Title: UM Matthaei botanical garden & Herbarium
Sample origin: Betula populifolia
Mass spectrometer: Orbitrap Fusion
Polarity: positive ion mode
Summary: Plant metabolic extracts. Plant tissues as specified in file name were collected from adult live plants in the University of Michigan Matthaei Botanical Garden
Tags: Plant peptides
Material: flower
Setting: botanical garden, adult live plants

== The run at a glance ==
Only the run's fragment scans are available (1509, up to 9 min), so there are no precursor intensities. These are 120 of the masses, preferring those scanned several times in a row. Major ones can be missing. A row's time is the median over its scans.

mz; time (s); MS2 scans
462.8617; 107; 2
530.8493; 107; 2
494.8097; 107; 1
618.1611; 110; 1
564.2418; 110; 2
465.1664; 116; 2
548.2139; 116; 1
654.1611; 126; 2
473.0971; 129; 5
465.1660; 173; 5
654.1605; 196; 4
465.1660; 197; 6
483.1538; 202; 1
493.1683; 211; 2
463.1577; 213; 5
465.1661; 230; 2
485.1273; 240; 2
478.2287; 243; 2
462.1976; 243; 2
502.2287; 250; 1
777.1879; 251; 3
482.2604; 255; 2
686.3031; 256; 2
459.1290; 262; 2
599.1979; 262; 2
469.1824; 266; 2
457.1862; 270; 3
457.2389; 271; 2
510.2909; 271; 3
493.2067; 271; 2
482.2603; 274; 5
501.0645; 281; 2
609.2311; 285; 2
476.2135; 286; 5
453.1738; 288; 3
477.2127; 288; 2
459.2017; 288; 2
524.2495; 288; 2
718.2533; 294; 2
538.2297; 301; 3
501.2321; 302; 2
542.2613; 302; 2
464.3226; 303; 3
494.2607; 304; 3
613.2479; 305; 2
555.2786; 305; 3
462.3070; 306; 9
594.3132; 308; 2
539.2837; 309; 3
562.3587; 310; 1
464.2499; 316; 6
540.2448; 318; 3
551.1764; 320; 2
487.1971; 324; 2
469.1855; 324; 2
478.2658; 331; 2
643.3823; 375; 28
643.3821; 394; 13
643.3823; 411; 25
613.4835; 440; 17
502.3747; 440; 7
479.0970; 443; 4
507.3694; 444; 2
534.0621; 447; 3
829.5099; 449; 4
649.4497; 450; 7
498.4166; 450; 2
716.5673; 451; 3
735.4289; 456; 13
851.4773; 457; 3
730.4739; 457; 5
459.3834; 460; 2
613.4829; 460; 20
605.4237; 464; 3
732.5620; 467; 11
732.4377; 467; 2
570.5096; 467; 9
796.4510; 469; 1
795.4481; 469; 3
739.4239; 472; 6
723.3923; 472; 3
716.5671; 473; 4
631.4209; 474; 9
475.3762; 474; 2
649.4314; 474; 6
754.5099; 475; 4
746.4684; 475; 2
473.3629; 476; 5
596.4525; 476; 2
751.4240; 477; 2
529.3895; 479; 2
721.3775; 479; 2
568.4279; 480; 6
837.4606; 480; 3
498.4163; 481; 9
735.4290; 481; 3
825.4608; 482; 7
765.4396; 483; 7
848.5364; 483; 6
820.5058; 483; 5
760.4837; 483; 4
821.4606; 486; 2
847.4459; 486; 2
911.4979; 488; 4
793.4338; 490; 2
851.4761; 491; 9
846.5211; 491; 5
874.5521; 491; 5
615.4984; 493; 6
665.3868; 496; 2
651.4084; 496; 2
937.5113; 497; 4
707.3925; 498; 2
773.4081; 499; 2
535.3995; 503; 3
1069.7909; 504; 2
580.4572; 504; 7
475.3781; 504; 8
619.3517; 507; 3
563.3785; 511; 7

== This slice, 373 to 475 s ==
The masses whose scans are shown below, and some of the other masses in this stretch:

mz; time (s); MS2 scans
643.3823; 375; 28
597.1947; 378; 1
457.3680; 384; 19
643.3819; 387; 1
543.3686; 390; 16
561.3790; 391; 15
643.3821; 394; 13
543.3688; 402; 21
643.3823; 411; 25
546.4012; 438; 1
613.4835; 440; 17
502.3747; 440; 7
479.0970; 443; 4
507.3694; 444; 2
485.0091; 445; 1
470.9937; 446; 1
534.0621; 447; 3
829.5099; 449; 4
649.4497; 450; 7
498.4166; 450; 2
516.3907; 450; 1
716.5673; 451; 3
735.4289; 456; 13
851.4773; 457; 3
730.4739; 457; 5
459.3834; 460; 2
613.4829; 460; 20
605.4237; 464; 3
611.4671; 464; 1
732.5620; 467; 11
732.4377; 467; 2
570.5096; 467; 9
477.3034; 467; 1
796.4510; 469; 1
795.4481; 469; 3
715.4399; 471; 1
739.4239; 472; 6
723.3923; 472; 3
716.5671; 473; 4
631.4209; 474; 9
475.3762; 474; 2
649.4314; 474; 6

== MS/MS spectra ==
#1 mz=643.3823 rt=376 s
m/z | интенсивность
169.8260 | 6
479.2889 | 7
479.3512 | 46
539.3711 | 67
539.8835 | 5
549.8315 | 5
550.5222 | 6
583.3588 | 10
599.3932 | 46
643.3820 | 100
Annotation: C35H56NaO9+; most likely C35H56O9 as [M+Na]+. No structure assigned.
Ranked candidates for C35H56O9 [M+Na]+: 24% CC(=O)OC1CC2C3(C)CCC(OC(=O)CC(=O)O)C(C)(C)C3CCC2(C)C2(C)CCC(O)(C3(C)CCC(C(C)(C)O)O3)C12 | 76% something else
Annotated peaks: 583.3588 C33H52NaO7+ loss of C2H4O2 | 599.3932 C34H56NaO7+ loss of CO2 | 643.3820 C35H56NaO9+ precursor

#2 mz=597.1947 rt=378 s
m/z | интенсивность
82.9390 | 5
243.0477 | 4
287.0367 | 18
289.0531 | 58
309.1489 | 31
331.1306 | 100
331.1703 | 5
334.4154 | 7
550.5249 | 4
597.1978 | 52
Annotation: Ion formula probably C29H34NaO12+. This ion alone may not settle the call.
Annotated peaks: 243.0477 C8H12NaO7+ | 287.0367 C9H12NaO9+ | 289.0531 C9H14NaO9+ | 309.1489 C20H21O3+ | 331.1306 C20H20NaO3+ | 331.1703 C23H23O2+ | 597.1978 C29H34NaO12+ precursor

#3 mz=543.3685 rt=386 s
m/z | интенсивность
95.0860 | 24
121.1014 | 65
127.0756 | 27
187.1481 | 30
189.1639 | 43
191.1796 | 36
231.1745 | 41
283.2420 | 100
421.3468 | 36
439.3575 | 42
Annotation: Composition C33H51O6+; not identified further. This ion alone may not settle the call.
Annotated peaks: 95.0860 C7H11+ | 121.1014 C9H13+ | 127.0756 C7H11O2+ | 187.1481 C14H19+ | 189.1639 C14H21+ | 191.1796 C14H23+ | 231.1745 C16H23O+ | 283.2420 C21H31+ | 421.3468 C30H45O+ | 439.3575 C30H47O2+

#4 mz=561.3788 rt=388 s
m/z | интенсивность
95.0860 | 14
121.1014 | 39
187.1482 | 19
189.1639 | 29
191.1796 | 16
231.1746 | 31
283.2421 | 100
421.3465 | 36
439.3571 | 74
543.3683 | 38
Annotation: Composition C33H53O7+; not identified further.
Annotated peaks: 95.0860 C7H11+ | 121.1014 C9H13+ | 187.1482 C14H19+ | 189.1639 C14H21+ | 191.1796 C14H23+ | 231.1746 C16H23O+ | 283.2421 C21H31+ | 421.3465 C30H45O+ | 439.3571 C30H47O2+ | 543.3683 C33H51O6+ loss of H2O

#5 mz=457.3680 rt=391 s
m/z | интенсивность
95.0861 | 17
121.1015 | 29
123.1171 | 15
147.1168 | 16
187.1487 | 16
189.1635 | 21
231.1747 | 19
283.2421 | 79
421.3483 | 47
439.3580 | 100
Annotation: Composition C30H49O3+; not identified further.
Annotated peaks: 95.0861 C7H11+ | 121.1015 C9H13+ | 123.1171 C9H15+ | 147.1168 C11H15+ | 187.1487 C14H19+ | 189.1635 C14H21+ | 231.1747 C16H23O+ | 283.2421 C21H31+ | 421.3483 C30H45O+ loss of 2 H2O | 439.3580 C30H47O2+ loss of H2O

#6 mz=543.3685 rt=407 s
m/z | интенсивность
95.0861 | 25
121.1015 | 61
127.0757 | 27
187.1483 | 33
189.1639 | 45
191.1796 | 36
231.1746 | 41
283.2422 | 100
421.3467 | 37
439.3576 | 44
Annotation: Composition C33H51O6+; not identified further. This ion alone may not settle the call.
Annotated peaks: 95.0861 C7H11+ | 121.1015 C9H13+ | 127.0757 C7H11O2+ | 187.1483 C14H19+ | 189.1639 C14H21+ | 191.1796 C14H23+ | 231.1746 C16H23O+ | 283.2422 C21H31+ | 421.3467 C30H45O+ | 439.3576 C30H47O2+

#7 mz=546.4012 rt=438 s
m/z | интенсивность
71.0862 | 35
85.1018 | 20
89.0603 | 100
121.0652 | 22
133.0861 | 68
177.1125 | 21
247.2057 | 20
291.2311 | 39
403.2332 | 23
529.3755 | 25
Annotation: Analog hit: Nonoxynol-9 | CCCCCCCCCc1ccc(OCCOCCOCCOCCOCCOCCOCCOCCOCCO)cc1 | [M+NH4]+ | delta -88.0524 | -C4H8O2. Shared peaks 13, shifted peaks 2. Ion C29H56NO8+, neutral C29H52O8. The formula is firmer than the structure.
Annotated peaks: 71.0862 C5H11+ | 85.1018 C6H13+ | 121.0652 C8H9O+ | 247.2057 C17H27O+ | 291.2311 C19H31O2+ | 403.2332 C20H35O8+ | 529.3755 C29H53O8+ loss of NH3

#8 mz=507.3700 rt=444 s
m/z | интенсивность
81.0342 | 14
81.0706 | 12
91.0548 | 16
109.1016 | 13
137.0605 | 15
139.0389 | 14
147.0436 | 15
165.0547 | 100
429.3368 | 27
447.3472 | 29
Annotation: Composition C30H51O6+; not identified further.
Annotated peaks: 81.0342 C5H5O+ | 81.0706 C6H9+ | 91.0548 C7H7+ | 109.1016 C8H13+ | 137.0605 C8H9O2+ | 139.0389 C7H7O3+ | 147.0436 C9H7O2+ | 165.0547 C9H9O3+ | 429.3368 C28H45O3+ loss of C2H6O3 | 447.3472 C28H47O4+ loss of C2H4O2

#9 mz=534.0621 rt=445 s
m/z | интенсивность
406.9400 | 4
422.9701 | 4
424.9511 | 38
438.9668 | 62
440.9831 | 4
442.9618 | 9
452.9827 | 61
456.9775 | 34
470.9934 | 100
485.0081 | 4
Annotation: Likely inorganic or metal-containing ion.

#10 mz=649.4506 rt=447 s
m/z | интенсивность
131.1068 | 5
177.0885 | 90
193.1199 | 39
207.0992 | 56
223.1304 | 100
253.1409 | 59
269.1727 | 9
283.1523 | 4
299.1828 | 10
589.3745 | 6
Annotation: No confident match or formula.

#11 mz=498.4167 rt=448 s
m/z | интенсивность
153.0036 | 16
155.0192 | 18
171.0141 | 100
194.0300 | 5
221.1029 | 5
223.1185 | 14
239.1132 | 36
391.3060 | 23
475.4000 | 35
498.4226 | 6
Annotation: Ion formula probably C29H56NO5+. A better scan would help confirm this. Some main peaks are unassigned, so the spectrum may be mixed.

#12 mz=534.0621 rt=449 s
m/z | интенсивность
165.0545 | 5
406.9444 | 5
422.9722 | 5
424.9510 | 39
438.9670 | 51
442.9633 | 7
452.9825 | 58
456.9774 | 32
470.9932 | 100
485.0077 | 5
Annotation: Likely inorganic or metal-containing ion.

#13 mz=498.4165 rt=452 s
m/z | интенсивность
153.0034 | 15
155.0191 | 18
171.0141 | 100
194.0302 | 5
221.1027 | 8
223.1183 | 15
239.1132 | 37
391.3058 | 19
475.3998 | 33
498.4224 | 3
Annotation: Ion formula probably C29H56NO5+. A better scan would help confirm this. Some main peaks are unassigned, so the spectrum may be mixed.

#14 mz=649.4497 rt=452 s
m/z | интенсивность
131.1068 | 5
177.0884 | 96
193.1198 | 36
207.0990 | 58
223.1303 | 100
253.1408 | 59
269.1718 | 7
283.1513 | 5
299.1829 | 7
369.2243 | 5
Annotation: Ion formula probably C32H66NaO11+. This ion alone may not settle the call.
Annotated peaks: 131.1068 C7H15O2+ | 269.1718 C13H26NaO4+ | 299.1829 C14H28NaO5+

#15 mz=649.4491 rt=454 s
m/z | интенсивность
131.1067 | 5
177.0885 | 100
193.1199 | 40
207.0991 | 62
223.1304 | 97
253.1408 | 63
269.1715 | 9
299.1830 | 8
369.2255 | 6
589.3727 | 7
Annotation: No annotation.

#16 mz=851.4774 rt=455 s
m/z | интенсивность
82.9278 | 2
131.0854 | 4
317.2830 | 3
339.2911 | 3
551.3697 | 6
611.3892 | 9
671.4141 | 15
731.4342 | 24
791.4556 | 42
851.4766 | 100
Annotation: C43H72NaO15+; most likely C43H72O15 as [M+Na]+. No structure assigned.
Annotated peaks: 131.0854 C10H11+ | 339.2911 C21H39O3+ | 551.3697 C33H52NaO5+ | 611.3892 C35H56NaO7+ | 671.4141 C37H60NaO9+ | 791.4556 C41H68NaO13+ loss of C2H4O2 | 851.4766 C43H72NaO15+ precursor

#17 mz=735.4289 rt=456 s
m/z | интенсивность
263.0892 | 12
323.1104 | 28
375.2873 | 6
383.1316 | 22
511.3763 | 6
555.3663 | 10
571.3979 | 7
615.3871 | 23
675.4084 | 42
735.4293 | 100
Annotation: C38H64NaO12+; most likely C38H64O12 as [M+Na]+. No structure assigned.
Annotated peaks: 263.0892 C12H16NaO5+ | 323.1104 C14H20NaO7+ | 375.2873 C22H40NaO3+ | 383.1316 C16H24NaO9+ | 555.3663 C32H52NaO6+ | 675.4084 C36H60NaO10+ loss of C2H4O2 | 735.4293 C38H64NaO12+ precursor

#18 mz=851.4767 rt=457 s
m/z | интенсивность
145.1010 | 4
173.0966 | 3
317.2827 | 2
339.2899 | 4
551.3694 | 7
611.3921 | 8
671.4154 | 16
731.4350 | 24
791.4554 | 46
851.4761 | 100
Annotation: C43H72NaO15+; most likely C43H72O15 as [M+Na]+. No structure assigned.
Annotated peaks: 145.1010 C11H13+ | 173.0966 C12H13O+ | 339.2899 C21H39O3+ | 551.3694 C33H52NaO5+ | 611.3921 C35H56NaO7+ | 671.4154 C37H60NaO9+ | 791.4554 C41H68NaO13+ loss of C2H4O2 | 851.4761 C43H72NaO15+ precursor

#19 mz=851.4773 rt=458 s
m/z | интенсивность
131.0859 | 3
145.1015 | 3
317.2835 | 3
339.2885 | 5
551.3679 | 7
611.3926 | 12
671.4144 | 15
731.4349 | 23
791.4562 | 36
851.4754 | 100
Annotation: C43H72NaO15+; most likely C43H72O15 as [M+Na]+. No structure assigned.
Annotated peaks: 131.0859 C10H11+ | 145.1015 C11H13+ | 317.2835 C22H37O+ | 611.3926 C35H56NaO7+ | 671.4144 C37H60NaO9+ | 791.4562 C41H68NaO13+ loss of C2H4O2 | 851.4754 C43H72NaO15+ precursor

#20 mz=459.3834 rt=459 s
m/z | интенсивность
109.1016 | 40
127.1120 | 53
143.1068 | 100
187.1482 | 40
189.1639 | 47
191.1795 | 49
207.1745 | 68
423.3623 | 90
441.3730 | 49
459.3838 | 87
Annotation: Composition C30H51O3+; not identified further.
Annotated peaks: 109.1016 C8H13+ | 127.1120 C8H15O+ | 143.1068 C8H15O2+ | 187.1482 C14H19+ | 189.1639 C14H21+ | 191.1795 C14H23+ | 207.1745 C14H23O+ | 423.3623 C30H47O+ loss of 2 H2O | 441.3730 C30H49O2+ loss of H2O | 459.3838 C30H51O3+ precursor

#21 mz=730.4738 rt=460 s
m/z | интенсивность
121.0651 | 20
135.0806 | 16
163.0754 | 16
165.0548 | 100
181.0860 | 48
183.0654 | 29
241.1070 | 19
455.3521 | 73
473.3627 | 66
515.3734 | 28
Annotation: Appears at about the same time as scan 17, and together they fit one molecule, C38H64O12, as [M+Na]+ there and [M+NH4]+ here. That would make the ion C38H68NO12+.
Annotated peaks: 121.0651 C8H9O+ | 135.0806 C9H11O+ | 163.0754 C10H11O2+ | 165.0548 C9H9O3+ | 181.0860 C10H13O3+ | 183.0654 C9H11O4+ | 241.1070 C12H17O5+ | 473.3627 C30H49O4+

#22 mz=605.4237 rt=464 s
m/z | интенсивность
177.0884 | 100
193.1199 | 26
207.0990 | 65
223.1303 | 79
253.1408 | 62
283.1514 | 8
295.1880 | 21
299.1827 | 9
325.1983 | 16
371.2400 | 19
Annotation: [M+Na]+ of C30H62O10; a weak lead is Polidocanol, CCCCCCCCCCCCOCCOCCOCCOCCOCCOCCOCCOCCOCCO or something close to it. This ion alone may not settle the call.
Annotated peaks: 299.1827 C14H28NaO5+ | 371.2400 C18H36NaO6+

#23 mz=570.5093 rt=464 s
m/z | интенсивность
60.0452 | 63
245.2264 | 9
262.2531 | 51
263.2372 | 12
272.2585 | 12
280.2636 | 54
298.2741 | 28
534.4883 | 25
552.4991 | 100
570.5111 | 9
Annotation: Composition C34H68NO5+; not identified further.
Annotated peaks: 60.0452 C2H6NO+ | 245.2264 C18H29+ | 262.2531 C18H32N+ | 263.2372 C18H31O+ | 272.2585 C16H34NO2+ | 280.2636 C18H34NO+ | 298.2741 C18H36NO2+ | 534.4883 C34H64NO3+ loss of 2 H2O | 552.4991 C34H66NO4+ loss of H2O | 570.5111 C34H68NO5+ precursor

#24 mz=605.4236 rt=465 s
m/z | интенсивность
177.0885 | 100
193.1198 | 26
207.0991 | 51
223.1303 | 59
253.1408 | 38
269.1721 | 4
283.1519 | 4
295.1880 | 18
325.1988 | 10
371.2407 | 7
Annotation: [M+Na]+ of C30H62O10; probably Polidocanol, CCCCCCCCCCCCOCCOCCOCCOCCOCCOCCOCCOCCOCCO or a near isomer. This ion alone may not settle the call.
Annotated peaks: 371.2407 C18H36NaO6+

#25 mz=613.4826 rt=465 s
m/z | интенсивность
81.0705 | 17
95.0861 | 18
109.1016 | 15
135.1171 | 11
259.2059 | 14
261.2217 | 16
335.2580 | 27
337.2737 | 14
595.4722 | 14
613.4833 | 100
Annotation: C39H65O5+; most likely C39H64O5 as [M+H]+. No structure assigned.
Annotated peaks: 81.0705 C6H9+ | 95.0861 C7H11+ | 109.1016 C8H13+ | 135.1171 C10H15+ | 259.2059 C18H27O+ | 261.2217 C18H29O+ | 335.2580 C21H35O3+ | 337.2737 C21H37O3+ | 595.4722 C39H63O4+ loss of H2O | 613.4833 C39H65O5+ precursor

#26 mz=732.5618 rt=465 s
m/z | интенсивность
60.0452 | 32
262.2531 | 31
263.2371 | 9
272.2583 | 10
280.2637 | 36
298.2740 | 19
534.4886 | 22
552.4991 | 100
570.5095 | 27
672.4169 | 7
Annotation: C40H78NO10+; most likely C40H77NO10 as [M+H]+. No structure assigned.
Annotated peaks: 60.0452 C2H6NO+ | 262.2531 C18H32N+ | 263.2371 C18H31O+ | 272.2583 C16H34NO2+ | 280.2637 C18H34NO+ | 298.2740 C18H36NO2+ | 534.4886 C34H64NO3+ | 552.4991 C34H66NO4+ | 570.5095 C34H68NO5+

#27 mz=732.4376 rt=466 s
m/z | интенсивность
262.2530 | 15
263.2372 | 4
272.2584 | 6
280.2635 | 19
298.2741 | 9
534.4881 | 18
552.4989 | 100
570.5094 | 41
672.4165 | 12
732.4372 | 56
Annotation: Candidate ion formulas, none certain: C37H68NO9P2+, score 0.15. Precursor loses C2H4O2 to 672.4165.

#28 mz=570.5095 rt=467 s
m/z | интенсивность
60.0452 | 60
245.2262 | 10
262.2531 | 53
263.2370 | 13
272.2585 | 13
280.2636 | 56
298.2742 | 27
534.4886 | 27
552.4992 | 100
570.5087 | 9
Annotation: Composition C34H68NO5+; not identified further.
Annotated peaks: 60.0452 C2H6NO+ | 245.2262 C18H29+ | 262.2531 C18H32N+ | 263.2370 C18H31O+ | 272.2585 C16H34NO2+ | 280.2636 C18H34NO+ | 298.2742 C18H36NO2+ | 534.4886 C34H64NO3+ loss of 2 H2O | 552.4992 C34H66NO4+ loss of H2O | 570.5087 C34H68NO5+ precursor

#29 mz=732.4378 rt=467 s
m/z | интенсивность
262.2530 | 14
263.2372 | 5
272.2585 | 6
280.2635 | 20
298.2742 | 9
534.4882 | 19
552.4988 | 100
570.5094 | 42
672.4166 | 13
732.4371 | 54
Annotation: Candidate ion formulas, none certain: C37H68NO9P2+, score 0.14. Precursor loses C2H4O2 to 672.4166.

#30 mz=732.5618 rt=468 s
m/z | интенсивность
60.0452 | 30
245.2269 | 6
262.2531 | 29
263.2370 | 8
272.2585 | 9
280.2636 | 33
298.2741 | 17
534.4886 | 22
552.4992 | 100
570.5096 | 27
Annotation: C40H78NO10+; most likely C40H77NO10 as [M+H]+. No structure assigned.
Annotated peaks: 60.0452 C2H6NO+ | 245.2269 C18H29+ | 262.2531 C18H32N+ | 263.2370 C18H31O+ | 272.2585 C16H34NO2+ | 280.2636 C18H34NO+ | 298.2741 C18H36NO2+ | 534.4886 C34H64NO3+ | 552.4992 C34H66NO4+ | 570.5096 C34H68NO5+

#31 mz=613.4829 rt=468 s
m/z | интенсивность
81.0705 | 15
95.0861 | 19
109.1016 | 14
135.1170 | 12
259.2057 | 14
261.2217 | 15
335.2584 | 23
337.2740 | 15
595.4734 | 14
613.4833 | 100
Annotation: C39H65O5+; most likely C39H64O5 as [M+H]+. No structure assigned. Class: Glycerolipids.
Annotated peaks: 81.0705 C6H9+ | 95.0861 C7H11+ | 109.1016 C8H13+ | 135.1170 C10H15+ | 259.2057 C18H27O+ | 261.2217 C18H29O+ | 335.2584 C21H35O3+ | 337.2740 C21H37O3+ | 595.4734 C39H63O4+ loss of H2O | 613.4833 C39H65O5+ precursor

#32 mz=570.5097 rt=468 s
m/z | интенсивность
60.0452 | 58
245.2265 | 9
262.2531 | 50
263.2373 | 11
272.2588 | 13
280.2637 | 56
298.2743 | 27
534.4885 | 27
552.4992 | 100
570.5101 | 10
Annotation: Composition C34H68NO5+; not identified further.
Annotated peaks: 60.0452 C2H6NO+ | 245.2265 C18H29+ | 262.2531 C18H32N+ | 263.2373 C18H31O+ | 272.2588 C16H34NO2+ | 280.2637 C18H34NO+ | 298.2743 C18H36NO2+ | 534.4885 C34H64NO3+ loss of 2 H2O | 552.4992 C34H66NO4+ loss of H2O | 570.5101 C34H68NO5+ precursor

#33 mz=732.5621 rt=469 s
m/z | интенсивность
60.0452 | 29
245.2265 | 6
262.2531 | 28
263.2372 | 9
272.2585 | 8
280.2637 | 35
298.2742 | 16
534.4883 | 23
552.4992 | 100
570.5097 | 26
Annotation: C40H78NO10+; most likely C40H77NO10 as [M+H]+. No structure assigned.
Annotated peaks: 60.0452 C2H6NO+ | 245.2265 C18H29+ | 262.2531 C18H32N+ | 263.2372 C18H31O+ | 272.2585 C16H34NO2+ | 280.2637 C18H34NO+ | 298.2742 C18H36NO2+ | 534.4883 C34H64NO3+ | 552.4992 C34H66NO4+ | 570.5097 C34H68NO5+

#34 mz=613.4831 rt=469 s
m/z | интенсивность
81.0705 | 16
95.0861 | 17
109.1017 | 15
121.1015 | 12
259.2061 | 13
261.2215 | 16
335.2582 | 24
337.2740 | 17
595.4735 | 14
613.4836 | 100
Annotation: C39H65O5+; most likely C39H64O5 as [M+H]+. No structure assigned. Class: Glycerolipids.
Annotated peaks: 81.0705 C6H9+ | 95.0861 C7H11+ | 109.1017 C8H13+ | 121.1015 C9H13+ | 259.2061 C18H27O+ | 261.2215 C18H29O+ | 335.2582 C21H35O3+ | 337.2740 C21H37O3+ | 595.4735 C39H63O4+ loss of H2O | 613.4836 C39H65O5+ precursor

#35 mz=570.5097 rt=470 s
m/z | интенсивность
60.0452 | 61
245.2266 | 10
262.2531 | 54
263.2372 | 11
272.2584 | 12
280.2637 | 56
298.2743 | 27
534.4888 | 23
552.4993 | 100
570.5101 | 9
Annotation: Composition C34H68NO5+; not identified further.
Annotated peaks: 60.0452 C2H6NO+ | 245.2266 C18H29+ | 262.2531 C18H32N+ | 263.2372 C18H31O+ | 272.2584 C16H34NO2+ | 280.2637 C18H34NO+ | 298.2743 C18H36NO2+ | 534.4888 C34H64NO3+ loss of 2 H2O | 552.4993 C34H66NO4+ loss of H2O | 570.5101 C34H68NO5+ precursor

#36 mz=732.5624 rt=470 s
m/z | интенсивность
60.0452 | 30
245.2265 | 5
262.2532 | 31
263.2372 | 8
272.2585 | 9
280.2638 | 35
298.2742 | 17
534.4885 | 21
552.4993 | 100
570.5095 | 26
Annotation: C40H78NO10+; most likely C40H77NO10 as [M+H]+. No structure assigned.
Annotated peaks: 60.0452 C2H6NO+ | 245.2265 C18H29+ | 262.2532 C18H32N+ | 263.2372 C18H31O+ | 272.2585 C16H34NO2+ | 280.2638 C18H34NO+ | 298.2742 C18H36NO2+ | 534.4885 C34H64NO3+ | 552.4993 C34H66NO4+ | 570.5095 C34H68NO5+

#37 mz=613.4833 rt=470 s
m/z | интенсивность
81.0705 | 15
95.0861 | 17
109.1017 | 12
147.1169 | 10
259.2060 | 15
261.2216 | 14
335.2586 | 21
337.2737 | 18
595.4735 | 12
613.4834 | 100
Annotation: C39H65O5+; most likely C39H64O5 as [M+H]+. No structure assigned.
Annotated peaks: 81.0705 C6H9+ | 95.0861 C7H11+ | 109.1017 C8H13+ | 147.1169 C11H15+ | 259.2060 C18H27O+ | 261.2216 C18H29O+ | 335.2586 C21H35O3+ | 337.2737 C21H37O3+ | 595.4735 C39H63O4+ loss of H2O | 613.4834 C39H65O5+ precursor

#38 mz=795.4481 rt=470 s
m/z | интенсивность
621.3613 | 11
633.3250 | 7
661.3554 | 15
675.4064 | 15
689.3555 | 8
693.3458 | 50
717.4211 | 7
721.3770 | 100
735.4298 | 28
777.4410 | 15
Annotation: Precursor loses H2O to 777.4410, C2H4O2 to 735.4298.

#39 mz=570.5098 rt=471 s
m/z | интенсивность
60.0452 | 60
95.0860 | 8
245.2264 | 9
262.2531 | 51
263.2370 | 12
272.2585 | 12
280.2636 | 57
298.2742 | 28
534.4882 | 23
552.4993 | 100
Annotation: Composition C34H68NO5+; not identified further.
Annotated peaks: 60.0452 C2H6NO+ | 95.0860 C7H11+ | 245.2264 C18H29+ | 262.2531 C18H32N+ | 263.2370 C18H31O+ | 272.2585 C16H34NO2+ | 280.2636 C18H34NO+ | 298.2742 C18H36NO2+ | 534.4882 C34H64NO3+ loss of 2 H2O | 552.4993 C34H66NO4+ loss of H2O

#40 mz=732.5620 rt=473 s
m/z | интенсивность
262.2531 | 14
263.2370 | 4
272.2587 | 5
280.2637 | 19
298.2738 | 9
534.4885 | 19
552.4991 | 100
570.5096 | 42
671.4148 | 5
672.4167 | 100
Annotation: Composition C40H78NO10+; not identified further.
Annotated peaks: 262.2531 C18H32N+ | 263.2370 C18H31O+ | 272.2587 C16H34NO2+ | 280.2637 C18H34NO+ | 298.2738 C18H36NO2+ | 534.4885 C34H64NO3+ | 552.4991 C34H66NO4+ | 570.5096 C34H68NO5+

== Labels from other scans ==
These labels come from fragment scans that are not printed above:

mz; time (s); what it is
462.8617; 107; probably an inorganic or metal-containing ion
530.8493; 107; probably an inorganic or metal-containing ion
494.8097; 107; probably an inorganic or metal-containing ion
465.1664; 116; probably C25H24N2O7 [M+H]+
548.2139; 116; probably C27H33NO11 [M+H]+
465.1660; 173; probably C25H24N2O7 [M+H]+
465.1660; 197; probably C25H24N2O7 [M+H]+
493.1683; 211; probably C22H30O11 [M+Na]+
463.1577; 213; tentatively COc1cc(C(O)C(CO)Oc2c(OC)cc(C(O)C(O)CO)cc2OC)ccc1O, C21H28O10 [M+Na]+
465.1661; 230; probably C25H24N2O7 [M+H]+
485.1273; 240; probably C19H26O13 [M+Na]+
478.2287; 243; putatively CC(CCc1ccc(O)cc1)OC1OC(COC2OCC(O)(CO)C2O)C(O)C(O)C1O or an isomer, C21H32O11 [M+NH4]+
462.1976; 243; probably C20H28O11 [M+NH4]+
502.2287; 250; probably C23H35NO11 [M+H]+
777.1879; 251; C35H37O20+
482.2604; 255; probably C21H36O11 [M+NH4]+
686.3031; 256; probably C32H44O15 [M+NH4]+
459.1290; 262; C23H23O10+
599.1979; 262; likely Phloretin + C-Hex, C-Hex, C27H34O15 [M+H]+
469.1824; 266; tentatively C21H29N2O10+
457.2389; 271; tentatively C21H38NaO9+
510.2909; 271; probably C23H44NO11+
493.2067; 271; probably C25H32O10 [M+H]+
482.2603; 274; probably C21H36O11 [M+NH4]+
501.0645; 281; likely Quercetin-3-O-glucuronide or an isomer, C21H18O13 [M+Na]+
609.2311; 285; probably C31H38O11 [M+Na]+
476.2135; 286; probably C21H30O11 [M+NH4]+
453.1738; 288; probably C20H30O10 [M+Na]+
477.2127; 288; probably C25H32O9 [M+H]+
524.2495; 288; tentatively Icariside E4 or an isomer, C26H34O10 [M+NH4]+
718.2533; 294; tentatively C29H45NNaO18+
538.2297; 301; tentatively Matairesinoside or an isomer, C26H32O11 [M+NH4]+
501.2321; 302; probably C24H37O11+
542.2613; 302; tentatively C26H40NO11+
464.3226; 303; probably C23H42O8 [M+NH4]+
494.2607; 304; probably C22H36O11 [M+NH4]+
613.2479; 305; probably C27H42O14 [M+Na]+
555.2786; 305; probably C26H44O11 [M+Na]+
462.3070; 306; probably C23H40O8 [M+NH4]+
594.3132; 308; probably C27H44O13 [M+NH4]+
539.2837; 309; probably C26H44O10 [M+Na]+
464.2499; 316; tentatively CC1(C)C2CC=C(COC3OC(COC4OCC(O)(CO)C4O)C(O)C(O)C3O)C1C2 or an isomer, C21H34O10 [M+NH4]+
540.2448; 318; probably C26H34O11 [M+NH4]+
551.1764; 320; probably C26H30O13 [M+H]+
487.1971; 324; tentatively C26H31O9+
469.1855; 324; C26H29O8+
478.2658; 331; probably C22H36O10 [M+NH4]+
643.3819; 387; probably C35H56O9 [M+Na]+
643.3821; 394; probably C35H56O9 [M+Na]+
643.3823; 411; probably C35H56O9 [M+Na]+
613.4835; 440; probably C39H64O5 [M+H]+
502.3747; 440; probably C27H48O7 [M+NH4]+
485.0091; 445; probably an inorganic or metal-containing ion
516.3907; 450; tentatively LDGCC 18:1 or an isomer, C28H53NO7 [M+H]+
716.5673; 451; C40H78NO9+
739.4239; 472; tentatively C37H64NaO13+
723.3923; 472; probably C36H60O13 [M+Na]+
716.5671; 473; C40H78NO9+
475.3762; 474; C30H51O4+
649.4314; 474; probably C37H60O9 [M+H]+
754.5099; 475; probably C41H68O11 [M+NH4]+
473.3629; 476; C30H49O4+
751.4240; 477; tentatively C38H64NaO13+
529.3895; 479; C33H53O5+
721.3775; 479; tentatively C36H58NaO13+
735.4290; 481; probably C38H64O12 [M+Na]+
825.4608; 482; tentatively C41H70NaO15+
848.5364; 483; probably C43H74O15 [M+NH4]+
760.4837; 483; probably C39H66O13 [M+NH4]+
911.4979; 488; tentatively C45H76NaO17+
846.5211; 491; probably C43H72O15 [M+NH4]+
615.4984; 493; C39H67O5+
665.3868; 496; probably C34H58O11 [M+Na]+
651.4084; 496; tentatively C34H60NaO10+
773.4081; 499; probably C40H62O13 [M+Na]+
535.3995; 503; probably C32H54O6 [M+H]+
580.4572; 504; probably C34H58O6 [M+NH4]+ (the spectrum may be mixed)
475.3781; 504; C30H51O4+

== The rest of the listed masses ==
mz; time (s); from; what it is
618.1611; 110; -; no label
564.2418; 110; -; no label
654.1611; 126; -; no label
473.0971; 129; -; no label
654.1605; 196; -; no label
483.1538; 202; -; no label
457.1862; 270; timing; probably [M+H-2H2O]+ of the molecule that gives 493.2067 (C25H32O10)
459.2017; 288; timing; probably [M+H-H2O]+ of the molecule that gives 477.2127 (C25H32O9)
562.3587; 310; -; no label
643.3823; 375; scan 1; probably C35H56O9 [M+Na]+
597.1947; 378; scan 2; tentatively C29H34NaO12+
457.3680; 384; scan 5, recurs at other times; C30H49O3+ (perhaps background, or a peak's tail)
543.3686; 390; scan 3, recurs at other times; probably C33H51O6+ (perhaps background, or a peak's tail)
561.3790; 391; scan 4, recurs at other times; C33H53O7+ (perhaps background, or a peak's tail)
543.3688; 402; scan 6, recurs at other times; probably C33H51O6+ (perhaps background, or a peak's tail)
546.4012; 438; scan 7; probably C29H52O8 [M+NH4]+
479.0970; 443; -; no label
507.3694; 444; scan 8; C30H51O6+
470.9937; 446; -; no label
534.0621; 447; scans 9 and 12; probably an inorganic or metal-containing ion
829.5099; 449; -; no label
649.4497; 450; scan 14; tentatively C32H66NaO11+
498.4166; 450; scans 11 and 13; tentatively C29H56NO5+ (the spectrum may be mixed)
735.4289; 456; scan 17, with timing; probably [M+Na]+ of the molecule that gives 730.4739 (C38H64O12)
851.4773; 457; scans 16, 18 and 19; probably C43H72O15 [M+Na]+
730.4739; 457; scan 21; probably C38H64O12 [M+NH4]+
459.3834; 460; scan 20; C30H51O3+
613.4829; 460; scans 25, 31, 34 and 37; probably C39H64O5 [M+H]+
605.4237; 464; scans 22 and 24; likely Polidocanol or an isomer, C30H62O10 [M+Na]+, usually a lab contaminant
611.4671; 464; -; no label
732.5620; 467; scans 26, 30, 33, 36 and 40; probably C40H77NO10 [M+H]+
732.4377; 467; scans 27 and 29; no label
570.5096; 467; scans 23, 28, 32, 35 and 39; C34H68NO5+
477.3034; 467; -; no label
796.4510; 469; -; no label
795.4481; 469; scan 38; no label
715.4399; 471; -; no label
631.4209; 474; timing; probably [M+H-H2O]+ of the molecule that gives 649.4314 (C37H60O9)
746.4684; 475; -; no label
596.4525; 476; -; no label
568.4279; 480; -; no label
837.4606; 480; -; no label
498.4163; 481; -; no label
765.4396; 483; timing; probably [M+Na]+ of the molecule that gives 760.4837 (C39H66O13)
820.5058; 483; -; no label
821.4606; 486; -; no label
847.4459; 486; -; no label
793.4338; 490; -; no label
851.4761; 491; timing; probably [M+Na]+ of the molecule that gives 846.5211 (C43H72O15)
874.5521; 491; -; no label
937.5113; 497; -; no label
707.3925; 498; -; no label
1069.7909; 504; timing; probably [2M+H]+ of the molecule that gives 535.3995 (C32H54O6)
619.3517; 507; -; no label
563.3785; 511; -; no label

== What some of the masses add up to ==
- At 271 s, 2 masses probably come from one molecule, C25H32O10: 493.2067 [M+H]+ and 457.1862 [M+H-2H2O]+.
- At 288 s, 2 masses probably come from one molecule, C25H32O9: 477.2127 [M+H]+ and 459.2017 [M+H-H2O]+.
- At 457 s, 2 masses probably come from one molecule, C38H64O12: 730.4739 [M+NH4]+ and 735.4289 [M+Na]+.
- At 474 s, 2 masses probably come from one molecule, C37H60O9: 649.4314 [M+H]+ and 631.4209 [M+H-H2O]+.
- At 483 s, 2 masses probably come from one molecule, C39H66O13: 760.4837 [M+NH4]+ and 765.4396 [M+Na]+.
- At 491 s, 2 masses probably come from one molecule, C43H72O15: 846.5211 [M+NH4]+ and 851.4761 [M+Na]+.
- At 503 s, 2 masses probably come from one molecule, C32H54O6: 535.3995 [M+H]+ and 1069.7909 [2M+H]+.